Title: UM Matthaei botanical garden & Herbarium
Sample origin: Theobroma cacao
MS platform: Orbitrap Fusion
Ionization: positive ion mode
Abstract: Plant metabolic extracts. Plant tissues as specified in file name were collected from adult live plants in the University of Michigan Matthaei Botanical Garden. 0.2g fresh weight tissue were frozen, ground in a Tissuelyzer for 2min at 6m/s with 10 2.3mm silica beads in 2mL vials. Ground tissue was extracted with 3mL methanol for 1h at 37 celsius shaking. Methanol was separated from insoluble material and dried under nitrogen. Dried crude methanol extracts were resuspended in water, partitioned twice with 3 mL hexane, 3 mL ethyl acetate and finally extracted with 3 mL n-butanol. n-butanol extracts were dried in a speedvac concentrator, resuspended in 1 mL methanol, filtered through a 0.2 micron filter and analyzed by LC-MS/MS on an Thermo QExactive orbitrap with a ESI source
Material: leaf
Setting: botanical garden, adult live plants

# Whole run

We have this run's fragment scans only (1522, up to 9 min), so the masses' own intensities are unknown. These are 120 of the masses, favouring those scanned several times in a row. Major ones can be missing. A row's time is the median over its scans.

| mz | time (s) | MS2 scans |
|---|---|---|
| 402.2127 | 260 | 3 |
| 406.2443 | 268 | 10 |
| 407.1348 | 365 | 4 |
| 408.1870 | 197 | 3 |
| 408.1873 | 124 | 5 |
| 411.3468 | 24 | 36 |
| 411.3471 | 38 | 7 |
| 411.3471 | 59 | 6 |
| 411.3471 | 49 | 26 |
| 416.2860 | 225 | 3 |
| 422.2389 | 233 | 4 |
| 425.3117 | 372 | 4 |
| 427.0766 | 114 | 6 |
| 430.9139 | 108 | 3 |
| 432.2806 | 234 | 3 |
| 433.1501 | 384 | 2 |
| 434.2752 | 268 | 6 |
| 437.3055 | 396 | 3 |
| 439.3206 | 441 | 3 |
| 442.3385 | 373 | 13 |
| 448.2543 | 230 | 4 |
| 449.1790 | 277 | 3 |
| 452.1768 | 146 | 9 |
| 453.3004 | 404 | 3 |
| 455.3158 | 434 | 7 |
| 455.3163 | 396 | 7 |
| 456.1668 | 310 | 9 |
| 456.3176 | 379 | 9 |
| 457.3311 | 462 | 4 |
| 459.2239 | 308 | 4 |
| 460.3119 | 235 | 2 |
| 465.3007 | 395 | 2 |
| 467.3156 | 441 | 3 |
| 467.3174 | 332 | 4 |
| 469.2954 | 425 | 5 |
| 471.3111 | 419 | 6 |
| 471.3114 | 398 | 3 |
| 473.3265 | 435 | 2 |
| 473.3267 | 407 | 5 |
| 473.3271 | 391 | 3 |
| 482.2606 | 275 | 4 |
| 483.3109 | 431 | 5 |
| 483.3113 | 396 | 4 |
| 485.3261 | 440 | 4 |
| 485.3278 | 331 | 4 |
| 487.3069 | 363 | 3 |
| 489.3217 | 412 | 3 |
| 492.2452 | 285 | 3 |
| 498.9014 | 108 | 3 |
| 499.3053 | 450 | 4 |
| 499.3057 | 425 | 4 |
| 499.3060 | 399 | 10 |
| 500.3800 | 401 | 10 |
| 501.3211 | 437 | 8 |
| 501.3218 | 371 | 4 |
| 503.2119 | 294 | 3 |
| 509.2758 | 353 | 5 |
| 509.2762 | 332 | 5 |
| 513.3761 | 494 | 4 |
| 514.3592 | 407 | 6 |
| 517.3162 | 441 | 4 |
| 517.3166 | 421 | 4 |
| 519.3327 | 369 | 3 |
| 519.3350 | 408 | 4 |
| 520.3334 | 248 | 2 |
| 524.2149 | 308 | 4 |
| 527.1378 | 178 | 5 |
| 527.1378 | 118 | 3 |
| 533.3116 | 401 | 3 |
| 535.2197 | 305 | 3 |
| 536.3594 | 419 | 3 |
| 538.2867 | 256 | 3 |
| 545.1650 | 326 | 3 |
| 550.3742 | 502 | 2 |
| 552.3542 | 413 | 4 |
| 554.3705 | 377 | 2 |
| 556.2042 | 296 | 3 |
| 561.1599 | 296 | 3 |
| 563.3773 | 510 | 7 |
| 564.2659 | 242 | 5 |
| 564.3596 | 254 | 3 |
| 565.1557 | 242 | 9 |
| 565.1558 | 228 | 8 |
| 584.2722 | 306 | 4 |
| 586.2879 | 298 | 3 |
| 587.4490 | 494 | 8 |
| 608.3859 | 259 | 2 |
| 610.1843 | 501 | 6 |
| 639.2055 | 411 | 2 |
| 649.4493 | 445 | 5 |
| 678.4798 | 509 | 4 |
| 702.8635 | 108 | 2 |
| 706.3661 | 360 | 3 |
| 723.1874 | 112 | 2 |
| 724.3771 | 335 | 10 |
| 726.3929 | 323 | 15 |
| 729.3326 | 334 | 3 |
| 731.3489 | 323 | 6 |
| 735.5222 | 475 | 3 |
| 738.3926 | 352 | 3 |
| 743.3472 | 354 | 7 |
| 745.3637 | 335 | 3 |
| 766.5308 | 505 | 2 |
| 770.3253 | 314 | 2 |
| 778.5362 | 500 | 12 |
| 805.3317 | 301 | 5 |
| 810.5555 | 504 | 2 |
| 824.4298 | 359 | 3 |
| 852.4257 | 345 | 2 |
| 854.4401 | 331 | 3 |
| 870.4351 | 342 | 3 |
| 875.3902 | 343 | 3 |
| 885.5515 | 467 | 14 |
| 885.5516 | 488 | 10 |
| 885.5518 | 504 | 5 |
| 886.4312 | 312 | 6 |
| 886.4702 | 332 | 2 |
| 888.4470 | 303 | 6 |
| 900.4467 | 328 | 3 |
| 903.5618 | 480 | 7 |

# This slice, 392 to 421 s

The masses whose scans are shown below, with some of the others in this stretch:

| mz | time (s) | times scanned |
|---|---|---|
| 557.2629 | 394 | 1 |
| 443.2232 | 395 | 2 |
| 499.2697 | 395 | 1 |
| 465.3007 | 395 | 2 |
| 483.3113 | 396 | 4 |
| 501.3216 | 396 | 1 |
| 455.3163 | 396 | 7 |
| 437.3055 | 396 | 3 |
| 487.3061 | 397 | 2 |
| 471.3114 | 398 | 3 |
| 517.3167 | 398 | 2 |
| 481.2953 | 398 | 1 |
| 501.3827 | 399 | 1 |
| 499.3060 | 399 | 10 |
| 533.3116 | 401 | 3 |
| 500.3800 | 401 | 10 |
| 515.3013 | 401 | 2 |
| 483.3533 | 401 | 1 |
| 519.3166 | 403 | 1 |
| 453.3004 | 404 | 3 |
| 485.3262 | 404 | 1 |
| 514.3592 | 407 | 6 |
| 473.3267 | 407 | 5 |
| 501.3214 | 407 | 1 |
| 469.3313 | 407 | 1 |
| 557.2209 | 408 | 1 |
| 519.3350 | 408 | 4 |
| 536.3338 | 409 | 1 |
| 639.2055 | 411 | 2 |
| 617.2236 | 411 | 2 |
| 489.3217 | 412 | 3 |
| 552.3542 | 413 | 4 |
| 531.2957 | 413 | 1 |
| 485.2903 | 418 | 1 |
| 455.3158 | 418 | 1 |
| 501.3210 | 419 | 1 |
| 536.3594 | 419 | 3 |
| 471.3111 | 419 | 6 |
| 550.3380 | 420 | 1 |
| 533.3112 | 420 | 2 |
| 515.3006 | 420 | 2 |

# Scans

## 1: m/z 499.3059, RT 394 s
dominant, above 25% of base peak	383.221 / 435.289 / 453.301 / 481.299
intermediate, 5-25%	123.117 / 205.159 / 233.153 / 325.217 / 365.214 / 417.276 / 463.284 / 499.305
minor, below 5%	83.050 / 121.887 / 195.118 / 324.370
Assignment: The ion is C30H43O6+.
Annotated peaks:
83.050 C5H7O+
123.117 C9H15+
205.159 C14H21O+
325.217 C22H29O2+ loss of C8H14O4
383.221 C24H31O4+ loss of C6H12O2
435.289 C29H39O3+ loss of CH2O2 + H2O
453.301 C29H41O4+ loss of CH2O2
463.284 C30H39O4+ loss of 2 H2O
499.305 C30H43O6+ precursor

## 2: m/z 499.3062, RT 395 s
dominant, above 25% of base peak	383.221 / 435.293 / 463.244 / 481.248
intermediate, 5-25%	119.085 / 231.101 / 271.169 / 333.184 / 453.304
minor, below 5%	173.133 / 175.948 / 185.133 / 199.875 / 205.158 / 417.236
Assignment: Best ion formula, uncertain: C30H43O6+.

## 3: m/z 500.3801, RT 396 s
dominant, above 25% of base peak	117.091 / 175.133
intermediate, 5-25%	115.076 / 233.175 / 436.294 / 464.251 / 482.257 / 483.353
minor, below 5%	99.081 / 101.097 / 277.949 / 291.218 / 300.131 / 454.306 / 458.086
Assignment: [M+NH4]+ of C24H50O9, probably PPG (8), CC(O)COC(C)COC(C)COC(C)COC(C)COC(C)COC(C)COC(C)CO. Likely class: Organooxygen compounds.
Possible structures for C24H50O9 [M+NH4]+ (probability):
PPG (8), CC(O)COC(C)COC(C)COC(C)COC(C)COC(C)COC(C)COC(C)CO (0.75)
OCCCOCCCOCCCOCCCOCCCOCCCOCCCOCCCO (0.05)
CC(O)COC(C)COC(C)COC(C)COCC(C)OCC(C)OCC(C)OCC(C)O (0.04)
something else (0.16)
Annotated peaks:
101.097 C6H13O+
115.076 C6H11O2+
117.091 C6H13O2+
175.133 C9H19O3+
233.175 C12H25O4+
483.353 C24H51O9+ loss of NH3

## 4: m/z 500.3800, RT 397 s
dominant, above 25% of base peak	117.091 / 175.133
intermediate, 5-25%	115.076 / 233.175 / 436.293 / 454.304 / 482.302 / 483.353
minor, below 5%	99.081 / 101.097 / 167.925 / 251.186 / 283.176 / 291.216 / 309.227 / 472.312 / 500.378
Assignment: [M+NH4]+ of C24H50O9, probably PPG (8), CC(O)COC(C)COC(C)COC(C)COC(C)COC(C)COC(C)COC(C)CO. Likely class: Organooxygen compounds.
Possible structures for C24H50O9 [M+NH4]+ (probability):
PPG (8), CC(O)COC(C)COC(C)COC(C)COC(C)COC(C)COC(C)COC(C)CO (0.76)
OCCCOCCCOCCCOCCCOCCCOCCCOCCCOCCCO (0.05)
CC(O)COC(C)COC(C)COC(C)COCC(C)OCC(C)OCC(C)OCC(C)O (0.04)
something else (0.15)
Annotated peaks:
115.076 C6H11O2+
117.091 C6H13O2+
175.133 C9H19O3+
233.175 C12H25O4+
483.353 C24H51O9+ loss of NH3
500.378 C24H54NO9+ precursor

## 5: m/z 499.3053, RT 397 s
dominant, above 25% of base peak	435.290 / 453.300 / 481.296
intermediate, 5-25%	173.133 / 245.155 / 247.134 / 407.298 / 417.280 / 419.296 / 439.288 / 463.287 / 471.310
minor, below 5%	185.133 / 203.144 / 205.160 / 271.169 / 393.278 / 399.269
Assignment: The ion is C30H43O6+.
Annotated peaks:
173.133 C13H17+
185.133 C14H17+
203.144 C14H19O+
205.160 C14H21O+
245.155 C16H21O2+
247.134 C15H19O3+
271.169 C18H23O2+
393.278 C27H37O2+ loss of C3H6O4
399.269 C29H35O+
417.280 C29H37O2+
419.296 C29H39O2+ loss of CH4O4
435.290 C29H39O3+ loss of CH2O2 + H2O
453.300 C29H41O4+ loss of CH2O2
471.310 C29H43O5+ loss of CO
481.296 C30H41O5+ loss of H2O

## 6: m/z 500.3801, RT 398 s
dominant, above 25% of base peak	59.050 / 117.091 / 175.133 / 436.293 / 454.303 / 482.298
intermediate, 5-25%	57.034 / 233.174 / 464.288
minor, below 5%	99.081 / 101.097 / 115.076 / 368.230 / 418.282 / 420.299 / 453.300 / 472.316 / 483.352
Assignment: [M+NH4]+ of C24H50O9; best candidate, uncertain: PPG (8), CC(O)COC(C)COC(C)COC(C)COC(C)COC(C)COC(C)COC(C)CO. Likely class: Organooxygen compounds.
Possible structures for C24H50O9 [M+NH4]+ (probability):
PPG (8), CC(O)COC(C)COC(C)COC(C)COC(C)COC(C)COC(C)COC(C)CO (0.68)
CC(O)COC(C)COC(C)COC(C)COCC(C)OCC(C)OCC(C)OCC(C)O (0.06)
something else (0.26)
Annotated peaks:
57.034 C3H5O+
59.050 C3H7O+
115.076 C6H11O2+
117.091 C6H13O2+
175.133 C9H19O3+
233.174 C12H25O4+

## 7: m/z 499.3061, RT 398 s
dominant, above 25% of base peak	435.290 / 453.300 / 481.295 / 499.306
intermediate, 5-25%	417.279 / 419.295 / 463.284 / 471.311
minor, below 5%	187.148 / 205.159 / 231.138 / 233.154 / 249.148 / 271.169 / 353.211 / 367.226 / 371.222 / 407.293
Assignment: The ion is C30H43O6+.
Annotated peaks:
271.169 C18H23O2+
417.279 C29H37O2+
419.295 C29H39O2+ loss of CH4O4
435.290 C29H39O3+ loss of CH2O2 + H2O
453.300 C29H41O4+ loss of CH2O2
463.284 C30H39O4+ loss of 2 H2O
471.311 C29H43O5+ loss of CO
481.295 C30H41O5+ loss of H2O
499.306 C30H43O6+ precursor

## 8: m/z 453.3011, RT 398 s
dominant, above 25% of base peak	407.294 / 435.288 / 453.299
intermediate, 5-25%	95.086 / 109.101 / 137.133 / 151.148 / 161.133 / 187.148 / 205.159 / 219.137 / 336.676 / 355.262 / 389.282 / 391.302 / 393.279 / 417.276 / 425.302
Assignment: The ion is C29H41O4+.
Annotated peaks:
95.086 C7H11+
109.101 C8H13+
137.133 C10H17+
151.148 C11H19+
161.133 C12H17+
187.148 C14H19+
205.159 C14H21O+
219.137 C14H19O2+
355.262 C24H35O2+ loss of C5H6O2
393.279 C27H37O2+ loss of C2H4O2
453.299 C29H41O4+ precursor

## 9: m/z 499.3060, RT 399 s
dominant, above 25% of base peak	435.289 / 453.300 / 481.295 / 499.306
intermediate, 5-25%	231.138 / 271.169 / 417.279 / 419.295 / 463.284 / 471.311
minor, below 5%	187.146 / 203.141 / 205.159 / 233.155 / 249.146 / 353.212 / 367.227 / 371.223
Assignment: The ion is C30H43O6+.
Annotated peaks:
205.159 C14H21O+
231.138 C15H19O2+
271.169 C18H23O2+
371.223 C23H31O4+ loss of C7H12O2
417.279 C29H37O2+
419.295 C29H39O2+ loss of CH4O4
435.289 C29H39O3+ loss of CH2O2 + H2O
453.300 C29H41O4+ loss of CH2O2
463.284 C30H39O4+ loss of 2 H2O
471.311 C29H43O5+ loss of CO
481.295 C30H41O5+ loss of H2O
499.306 C30H43O6+ precursor

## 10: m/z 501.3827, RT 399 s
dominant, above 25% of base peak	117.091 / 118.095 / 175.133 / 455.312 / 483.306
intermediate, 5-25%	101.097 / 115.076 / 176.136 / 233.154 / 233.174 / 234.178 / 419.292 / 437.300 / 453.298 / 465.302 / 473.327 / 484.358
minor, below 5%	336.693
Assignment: Best ion formula, uncertain: C24H54NO9+. The selected precursor is its M+1 isotope peak.

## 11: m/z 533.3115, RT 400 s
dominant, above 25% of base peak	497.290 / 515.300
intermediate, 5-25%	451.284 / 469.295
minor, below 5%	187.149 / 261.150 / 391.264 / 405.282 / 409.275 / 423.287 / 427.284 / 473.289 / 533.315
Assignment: The ion is C30H45O8+.
Annotated peaks:
451.284 C29H39O4+
469.295 C29H41O5+ loss of CH2O2 + H2O
497.290 C30H41O6+ loss of 2 H2O
515.300 C30H43O7+ loss of H2O
533.315 C30H45O8+ precursor

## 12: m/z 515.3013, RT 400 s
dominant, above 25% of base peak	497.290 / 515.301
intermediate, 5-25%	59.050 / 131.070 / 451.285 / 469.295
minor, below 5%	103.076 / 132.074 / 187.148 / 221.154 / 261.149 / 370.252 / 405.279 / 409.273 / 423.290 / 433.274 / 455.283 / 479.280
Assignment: The ion is C30H43O7+.
Annotated peaks:
59.050 C3H7O+
131.070 C6H11O3+
433.274 C29H37O3+
451.285 C29H39O4+ loss of CH2O2 + H2O
469.295 C29H41O5+ loss of CH2O2
479.280 C30H39O5+ loss of 2 H2O
497.290 C30H41O6+ loss of H2O
515.301 C30H43O7+ precursor

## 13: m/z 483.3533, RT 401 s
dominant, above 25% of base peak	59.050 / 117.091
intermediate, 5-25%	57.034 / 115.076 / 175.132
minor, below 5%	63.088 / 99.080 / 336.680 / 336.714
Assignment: Elutes with scan 3, and the two masses fit one molecule, C24H50O9, as [M+NH4]+ there and [M+H]+ here. PPG (8), C24H50O9, [M+H]+, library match (level 2). SMILES CC(O)COC(C)COC(C)COC(C)COC(C)COC(C)COC(C)COC(C)CO. Compound class: Organic oxygen compounds > Organooxygen compounds.
Annotated peaks:
57.034 C3H5O+
59.050 C3H7O+
99.080 C6H11O+
115.076 C6H11O2+
117.091 C6H13O2+
175.132 C9H19O3+

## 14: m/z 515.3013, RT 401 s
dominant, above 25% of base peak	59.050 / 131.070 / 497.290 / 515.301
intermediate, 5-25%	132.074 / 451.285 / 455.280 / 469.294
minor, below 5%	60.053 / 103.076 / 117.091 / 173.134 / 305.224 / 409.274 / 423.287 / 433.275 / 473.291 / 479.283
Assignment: The ion is C30H43O7+.
Annotated peaks:
59.050 C3H7O+
103.076 C5H11O2+
117.091 C6H13O2+
131.070 C6H11O3+
409.274 C27H37O3+ loss of C3H6O4
451.285 C29H39O4+ loss of CH2O2 + H2O
455.280 C28H39O5+ loss of C2H4O2
469.294 C29H41O5+ loss of CH2O2
473.291 C28H41O6+ loss of C2H2O
497.290 C30H41O6+ loss of H2O
515.301 C30H43O7+ precursor

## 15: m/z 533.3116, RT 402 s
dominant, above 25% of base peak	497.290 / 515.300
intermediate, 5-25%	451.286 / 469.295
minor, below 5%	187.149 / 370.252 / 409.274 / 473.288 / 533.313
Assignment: Ion C30H45O8+, likely [M+H]+ of C30H44O8; structure open.
Annotated peaks:
451.286 C29H39O4+
469.295 C29H41O5+ loss of CH2O2 + H2O
497.290 C30H41O6+ loss of 2 H2O
515.300 C30H43O7+ loss of H2O
533.313 C30H45O8+ precursor

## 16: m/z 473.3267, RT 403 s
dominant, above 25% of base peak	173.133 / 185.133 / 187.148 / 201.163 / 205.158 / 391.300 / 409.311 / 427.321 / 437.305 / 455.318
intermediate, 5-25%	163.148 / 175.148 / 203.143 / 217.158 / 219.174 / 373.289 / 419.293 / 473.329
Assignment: The ion is C29H45O5+. Likely class: Prenol lipids.
Annotated peaks:
163.148 C12H19+
173.133 C13H17+
175.148 C13H19+
185.133 C14H17+
187.148 C14H19+
201.163 C15H21+
203.143 C14H19O+
205.158 C14H21O+
217.158 C15H21O+
219.174 C15H23O+
373.289 C28H37+
391.300 C28H39O+
409.311 C28H41O2+ loss of CH2O2 + H2O
427.321 C28H43O3+ loss of CH2O2
437.305 C29H41O3+ loss of 2 H2O
473.329 C29H45O5+ precursor

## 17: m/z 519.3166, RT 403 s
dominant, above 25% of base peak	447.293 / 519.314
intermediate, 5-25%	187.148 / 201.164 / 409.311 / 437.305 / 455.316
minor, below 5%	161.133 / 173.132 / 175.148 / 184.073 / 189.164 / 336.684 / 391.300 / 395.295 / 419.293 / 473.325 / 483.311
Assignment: Ion C24H48NaO10+, likely [M+Na]+ of C24H48O10; structure open. This ion alone may not settle the call.
Annotated peaks:
161.133 C12H17+
173.132 C13H17+
175.148 C13H19+
187.148 C14H19+
189.164 C14H21+
201.164 C15H21+
447.293 C21H44NaO8+ loss of C3H4O2
519.314 C24H48NaO10+ precursor

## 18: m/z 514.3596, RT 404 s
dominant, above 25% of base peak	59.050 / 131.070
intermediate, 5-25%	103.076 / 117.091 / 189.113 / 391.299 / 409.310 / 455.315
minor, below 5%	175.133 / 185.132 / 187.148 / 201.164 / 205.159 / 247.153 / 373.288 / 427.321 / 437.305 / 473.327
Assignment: Comes out with scan 17, and the two masses fit one molecule, C24H48O10, as [M+Na]+ there and [M+NH4]+ here. So this ion is probably C24H52NO10+.
Possible structures for C24H48O10 [M+NH4]+ (probability):
CC(O)COC(C)COC(C)COC(C)COC(C)COC(C)COC(C)COC(C)C(=O)O (in silico) (0.16)
CC(O)COC(C)COC(C)COC(C)C(=O)OC(C)COC(C)COC(C)COC(C)CO (0.08)
CC(O)COC(C)COC(C)COC(C)COC(C)COC(C)COC(C)COCCC(=O)O (0.04)
something else (0.72)
Annotated peaks:
59.050 C3H7O+
103.076 C5H11O2+
117.091 C6H13O2+
131.070 C6H11O3+
185.132 C14H17+
187.148 C14H19+
189.113 C9H17O4+

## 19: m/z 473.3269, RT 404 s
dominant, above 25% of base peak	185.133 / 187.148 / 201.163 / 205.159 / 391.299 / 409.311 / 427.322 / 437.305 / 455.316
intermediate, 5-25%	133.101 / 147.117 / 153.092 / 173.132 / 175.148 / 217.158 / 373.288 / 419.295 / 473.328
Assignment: The ion is C29H45O5+. Likely class: Prenol lipids.
Annotated peaks:
133.101 C10H13+
147.117 C11H15+
153.092 C9H13O2+
173.132 C13H17+
175.148 C13H19+
185.133 C14H17+
187.148 C14H19+
201.163 C15H21+
205.159 C14H21O+
217.158 C15H21O+
373.288 C28H37+
391.299 C28H39O+
409.311 C28H41O2+ loss of CH2O2 + H2O
419.295 C29H39O2+ loss of 3 H2O
427.322 C28H43O3+ loss of CH2O2
437.305 C29H41O3+ loss of 2 H2O
455.316 C29H43O4+ loss of H2O
473.328 C29H45O5+ precursor

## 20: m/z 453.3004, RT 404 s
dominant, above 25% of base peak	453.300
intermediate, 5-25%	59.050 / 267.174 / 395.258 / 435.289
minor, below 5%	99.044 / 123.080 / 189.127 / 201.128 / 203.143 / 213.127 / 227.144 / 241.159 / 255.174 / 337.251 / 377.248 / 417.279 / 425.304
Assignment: The ion is C29H41O4+.
Annotated peaks:
59.050 C3H7O+
99.044 C5H7O2+
123.080 C8H11O+
189.127 C13H17O+
201.128 C14H17O+
203.143 C14H19O+
213.127 C15H17O+
227.144 C16H19O+
241.159 C17H21O+
255.174 C18H23O+ loss of C11H18O3
267.174 C19H23O+ loss of C10H18O3
377.248 C26H33O2+ loss of C3H8O2
395.258 C26H35O3+ loss of C3H6O
417.279 C29H37O2+ loss of 2 H2O
425.304 C28H41O3+ loss of CO
435.289 C29H39O3+ loss of H2O
453.300 C29H41O4+ precursor

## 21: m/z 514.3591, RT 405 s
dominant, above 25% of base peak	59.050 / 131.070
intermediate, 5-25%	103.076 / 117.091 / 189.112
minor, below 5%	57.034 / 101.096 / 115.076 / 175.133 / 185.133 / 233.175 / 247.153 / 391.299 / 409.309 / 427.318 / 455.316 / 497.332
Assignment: Appears at about the same time as scan 17, and together they fit one molecule, C24H48O10, as [M+Na]+ there and [M+NH4]+ here. That would make the ion C24H52NO10+.
Possible structures for C24H48O10 [M+NH4]+ (probability):
CC(O)COC(C)COC(C)COC(C)COC(C)COC(C)COC(C)COC(C)C(=O)O (in silico) (0.16)
CC(O)COC(C)COC(C)COC(C)C(=O)OC(C)COC(C)COC(C)COC(C)CO (0.08)
CC(O)COC(C)COC(C)COC(C)COC(C)COC(C)COC(C)COCCC(=O)O (0.04)
something else (0.72)
Annotated peaks:
59.050 C3H7O+
103.076 C5H11O2+
117.091 C6H13O2+
131.070 C6H11O3+
189.112 C9H17O4+

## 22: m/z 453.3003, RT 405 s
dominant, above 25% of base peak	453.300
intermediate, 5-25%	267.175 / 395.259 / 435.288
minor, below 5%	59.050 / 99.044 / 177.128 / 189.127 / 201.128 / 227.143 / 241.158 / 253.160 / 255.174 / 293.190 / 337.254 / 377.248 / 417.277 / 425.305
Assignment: The ion is C29H41O4+.
Annotated peaks:
59.050 C3H7O+
99.044 C5H7O2+
177.128 C12H17O+
189.127 C13H17O+
201.128 C14H17O+
227.143 C16H19O+
253.160 C18H21O+
255.174 C18H23O+ loss of C11H18O3
267.175 C19H23O+ loss of C10H18O3
293.190 C21H25O+ loss of C8H16O3
377.248 C26H33O2+ loss of C3H8O2
395.259 C26H35O3+ loss of C3H6O
425.305 C28H41O3+ loss of CO
453.300 C29H41O4+ precursor

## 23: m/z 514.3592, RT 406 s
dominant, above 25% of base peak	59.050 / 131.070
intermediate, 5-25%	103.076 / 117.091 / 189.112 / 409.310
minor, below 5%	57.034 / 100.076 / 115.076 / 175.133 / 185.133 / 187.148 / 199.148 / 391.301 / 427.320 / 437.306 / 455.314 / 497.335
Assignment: Elutes with scan 17, and the two masses fit one molecule, C24H48O10, as [M+Na]+ there and [M+NH4]+ here. That would make the ion C24H52NO10+.
Possible structures for C24H48O10 [M+NH4]+ (probability):
CC(O)COC(C)COC(C)COC(C)COC(C)COC(C)COC(C)COC(C)C(=O)O (in silico) (0.16)
CC(O)COC(C)COC(C)COC(C)C(=O)OC(C)COC(C)COC(C)COC(C)CO (0.08)
CC(O)COC(C)COC(C)COC(C)COC(C)COC(C)COC(C)COCCC(=O)O (0.04)
something else (0.72)
Annotated peaks:
59.050 C3H7O+
103.076 C5H11O2+
117.091 C6H13O2+
131.070 C6H11O3+
189.112 C9H17O4+

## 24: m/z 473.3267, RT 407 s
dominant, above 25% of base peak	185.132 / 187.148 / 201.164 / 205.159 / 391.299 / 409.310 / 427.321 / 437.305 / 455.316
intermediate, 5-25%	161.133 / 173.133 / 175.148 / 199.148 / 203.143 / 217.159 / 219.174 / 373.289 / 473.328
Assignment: The ion is C29H45O5+. Likely class: Prenol lipids.
Annotated peaks:
161.133 C12H17+
173.133 C13H17+
175.148 C13H19+
185.132 C14H17+
187.148 C14H19+
199.148 C15H19+
201.164 C15H21+
203.143 C14H19O+
205.159 C14H21O+
217.159 C15H21O+
219.174 C15H23O+
373.289 C28H37+
391.299 C28H39O+
409.310 C28H41O2+ loss of CH2O2 + H2O
427.321 C28H43O3+ loss of CH2O2
437.305 C29H41O3+ loss of 2 H2O
455.316 C29H43O4+ loss of H2O
473.328 C29H45O5+ precursor

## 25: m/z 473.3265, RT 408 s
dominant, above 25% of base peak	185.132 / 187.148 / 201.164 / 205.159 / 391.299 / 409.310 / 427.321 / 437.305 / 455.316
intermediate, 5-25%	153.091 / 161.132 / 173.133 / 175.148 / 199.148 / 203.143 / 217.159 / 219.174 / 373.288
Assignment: The ion is C29H45O5+. Likely class: Prenol lipids.
Annotated peaks:
153.091 C9H13O2+
161.132 C12H17+
173.133 C13H17+
175.148 C13H19+
185.132 C14H17+
187.148 C14H19+
199.148 C15H19+
201.164 C15H21+
203.143 C14H19O+
205.159 C14H21O+
217.159 C15H21O+
219.174 C15H23O+
373.288 C28H37+
391.299 C28H39O+
409.310 C28H41O2+ loss of CH2O2 + H2O
427.321 C28H43O3+ loss of CH2O2
437.305 C29H41O3+ loss of 2 H2O
455.316 C29H43O4+ loss of H2O

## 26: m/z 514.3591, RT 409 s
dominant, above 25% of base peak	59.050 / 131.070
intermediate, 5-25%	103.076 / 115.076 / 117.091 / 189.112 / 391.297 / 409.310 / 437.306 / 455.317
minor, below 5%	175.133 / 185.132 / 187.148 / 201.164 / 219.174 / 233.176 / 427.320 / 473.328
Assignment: Appears at about the same time as scan 17, and together they fit one molecule, C24H48O10, as [M+Na]+ there and [M+NH4]+ here. That would make the ion C24H52NO10+.
Possible structures for C24H48O10 [M+NH4]+ (probability):
CC(O)COC(C)COC(C)COC(C)COC(C)COC(C)COC(C)COC(C)C(=O)O (in silico) (0.16)
CC(O)COC(C)COC(C)COC(C)C(=O)OC(C)COC(C)COC(C)COC(C)CO (0.08)
CC(O)COC(C)COC(C)COC(C)COC(C)COC(C)COC(C)COCCC(=O)O (0.04)
something else (0.72)
Annotated peaks:
59.050 C3H7O+
103.076 C5H11O2+
115.076 C6H11O2+
117.091 C6H13O2+
131.070 C6H11O3+
187.148 C14H19+
189.112 C9H17O4+

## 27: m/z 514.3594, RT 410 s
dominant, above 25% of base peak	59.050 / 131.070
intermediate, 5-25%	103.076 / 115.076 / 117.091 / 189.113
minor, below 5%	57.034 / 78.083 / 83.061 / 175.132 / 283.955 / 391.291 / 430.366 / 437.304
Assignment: Appears at about the same time as scan 17, and together they fit one molecule, C24H48O10, as [M+Na]+ there and [M+NH4]+ here. The ion is then C24H52NO10+.
Possible structures for C24H48O10 [M+NH4]+ (probability):
CC(O)COC(C)COC(C)COC(C)COC(C)COC(C)COC(C)COC(C)C(=O)O (in silico) (0.16)
CC(O)COC(C)COC(C)COC(C)C(=O)OC(C)COC(C)COC(C)COC(C)CO (0.08)
CC(O)COC(C)COC(C)COC(C)COC(C)COC(C)COC(C)COCCC(=O)O (0.04)
something else (0.72)
Annotated peaks:
59.050 C3H7O+
103.076 C5H11O2+
115.076 C6H11O2+
117.091 C6H13O2+
131.070 C6H11O3+
175.132 C9H19O3+
189.113 C9H17O4+

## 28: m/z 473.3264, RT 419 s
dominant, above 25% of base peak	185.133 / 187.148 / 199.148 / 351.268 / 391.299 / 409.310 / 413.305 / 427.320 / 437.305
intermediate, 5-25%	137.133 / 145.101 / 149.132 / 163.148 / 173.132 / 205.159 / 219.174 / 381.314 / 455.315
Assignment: The ion is C29H45O5+. Likely class: Prenol lipids.
Annotated peaks:
137.133 C10H17+
145.101 C11H13+
149.132 C11H17+
163.148 C12H19+
173.132 C13H17+
185.133 C14H17+
187.148 C14H19+
199.148 C15H19+
205.159 C14H21O+
219.174 C15H23O+
351.268 C25H35O+ loss of C4H10O4
391.299 C28H39O+
409.310 C28H41O2+ loss of CH2O2 + H2O
413.305 C27H41O3+ loss of C2H4O2
427.320 C28H43O3+ loss of CH2O2
437.305 C29H41O3+ loss of 2 H2O
455.315 C29H43O4+ loss of H2O

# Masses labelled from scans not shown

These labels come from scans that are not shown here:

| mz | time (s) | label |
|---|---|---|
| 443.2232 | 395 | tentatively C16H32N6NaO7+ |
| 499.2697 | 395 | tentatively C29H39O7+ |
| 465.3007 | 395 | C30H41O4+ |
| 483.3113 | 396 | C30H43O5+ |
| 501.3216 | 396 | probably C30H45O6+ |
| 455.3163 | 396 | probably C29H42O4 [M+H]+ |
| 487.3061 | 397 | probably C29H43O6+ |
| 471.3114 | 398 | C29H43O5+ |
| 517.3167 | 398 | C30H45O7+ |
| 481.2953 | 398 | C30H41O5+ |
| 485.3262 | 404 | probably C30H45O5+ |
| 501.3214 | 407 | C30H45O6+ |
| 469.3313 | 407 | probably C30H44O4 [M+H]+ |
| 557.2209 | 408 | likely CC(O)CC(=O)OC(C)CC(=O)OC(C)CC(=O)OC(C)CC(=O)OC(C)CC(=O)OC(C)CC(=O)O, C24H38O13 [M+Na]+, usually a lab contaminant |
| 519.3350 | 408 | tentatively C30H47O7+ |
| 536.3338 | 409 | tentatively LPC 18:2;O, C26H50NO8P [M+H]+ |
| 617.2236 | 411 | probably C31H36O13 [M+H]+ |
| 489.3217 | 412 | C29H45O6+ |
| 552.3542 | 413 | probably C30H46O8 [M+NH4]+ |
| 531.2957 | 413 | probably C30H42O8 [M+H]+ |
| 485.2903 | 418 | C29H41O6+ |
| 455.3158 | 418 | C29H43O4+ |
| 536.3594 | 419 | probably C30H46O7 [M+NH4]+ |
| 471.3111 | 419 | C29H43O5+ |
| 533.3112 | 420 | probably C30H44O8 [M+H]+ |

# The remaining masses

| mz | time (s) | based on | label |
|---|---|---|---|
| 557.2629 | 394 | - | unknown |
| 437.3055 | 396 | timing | probably [M+H-H2O]+ of the molecule that gives 455.3163 (C29H42O4) |
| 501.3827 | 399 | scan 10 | perhaps an isotope peak of C24H54NO9+ |
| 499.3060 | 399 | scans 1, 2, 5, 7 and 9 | C30H43O6+ |
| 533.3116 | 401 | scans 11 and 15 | probably C30H44O8 [M+H]+ |
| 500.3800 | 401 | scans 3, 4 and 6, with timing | probably [M+NH4]+ of the molecule that gives 483.3533 (putatively PPG (8)), usually a lab contaminant |
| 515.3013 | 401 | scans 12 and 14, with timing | probably [M+H-H2O]+ of the molecule that gives 533.3116 (C30H44O8) |
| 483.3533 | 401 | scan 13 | putatively PPG (8), C24H50O9 [M+H]+, usually a lab contaminant |
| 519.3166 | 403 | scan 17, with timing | probably [M+Na]+ of the molecule that gives 514.3592 (C24H48O10) |
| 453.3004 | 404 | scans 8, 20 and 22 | C29H41O4+ |
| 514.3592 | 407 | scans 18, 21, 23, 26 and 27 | probably C24H48O10 [M+NH4]+ |
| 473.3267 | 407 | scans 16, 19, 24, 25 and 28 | C29H45O5+ |
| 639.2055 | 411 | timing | probably [M+Na]+ of the molecule that gives 617.2236 (C31H36O13) |
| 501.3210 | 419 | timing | probably [M+H-H2O]+ of the molecule that gives 536.3594 (C30H46O7) |
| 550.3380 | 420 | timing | probably [M+NH4]+ of the molecule that gives 533.3112 (C30H44O8) |
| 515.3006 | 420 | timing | probably [M+H-H2O]+ of the molecule that gives 533.3112 (C30H44O8) |

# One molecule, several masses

- At 396 s, 2 masses probably come from one molecule, C29H42O4: 455.3163 [M+H]+ and 437.3055 [M+H-H2O]+.
- At 401 s, 2 masses probably come from one molecule, C30H44O8: 533.3116 [M+H]+ and 515.3013 [M+H-H2O]+.
- At 401 s, 2 masses probably come from one molecule, putatively PPG (8) (C24H50O9), usually a lab contaminant: 483.3533 [M+H]+ and 500.3800 [M+NH4]+.
- At 407 s, 2 masses probably come from one molecule, C24H48O10: 514.3592 [M+NH4]+ and 519.3166 [M+Na]+.
- At 411 s, 2 masses probably come from one molecule, C31H36O13: 617.2236 [M+H]+ and 639.2055 [M+Na]+.
- At 419 s, 2 masses probably come from one molecule, C30H46O7: 536.3594 [M+NH4]+ and 501.3210 [M+H-H2O]+.
- At 420 s, 3 masses probably come from one molecule, C30H44O8: 533.3112 [M+H]+, 550.3380 [M+NH4]+ and 515.3006 [M+H-H2O]+.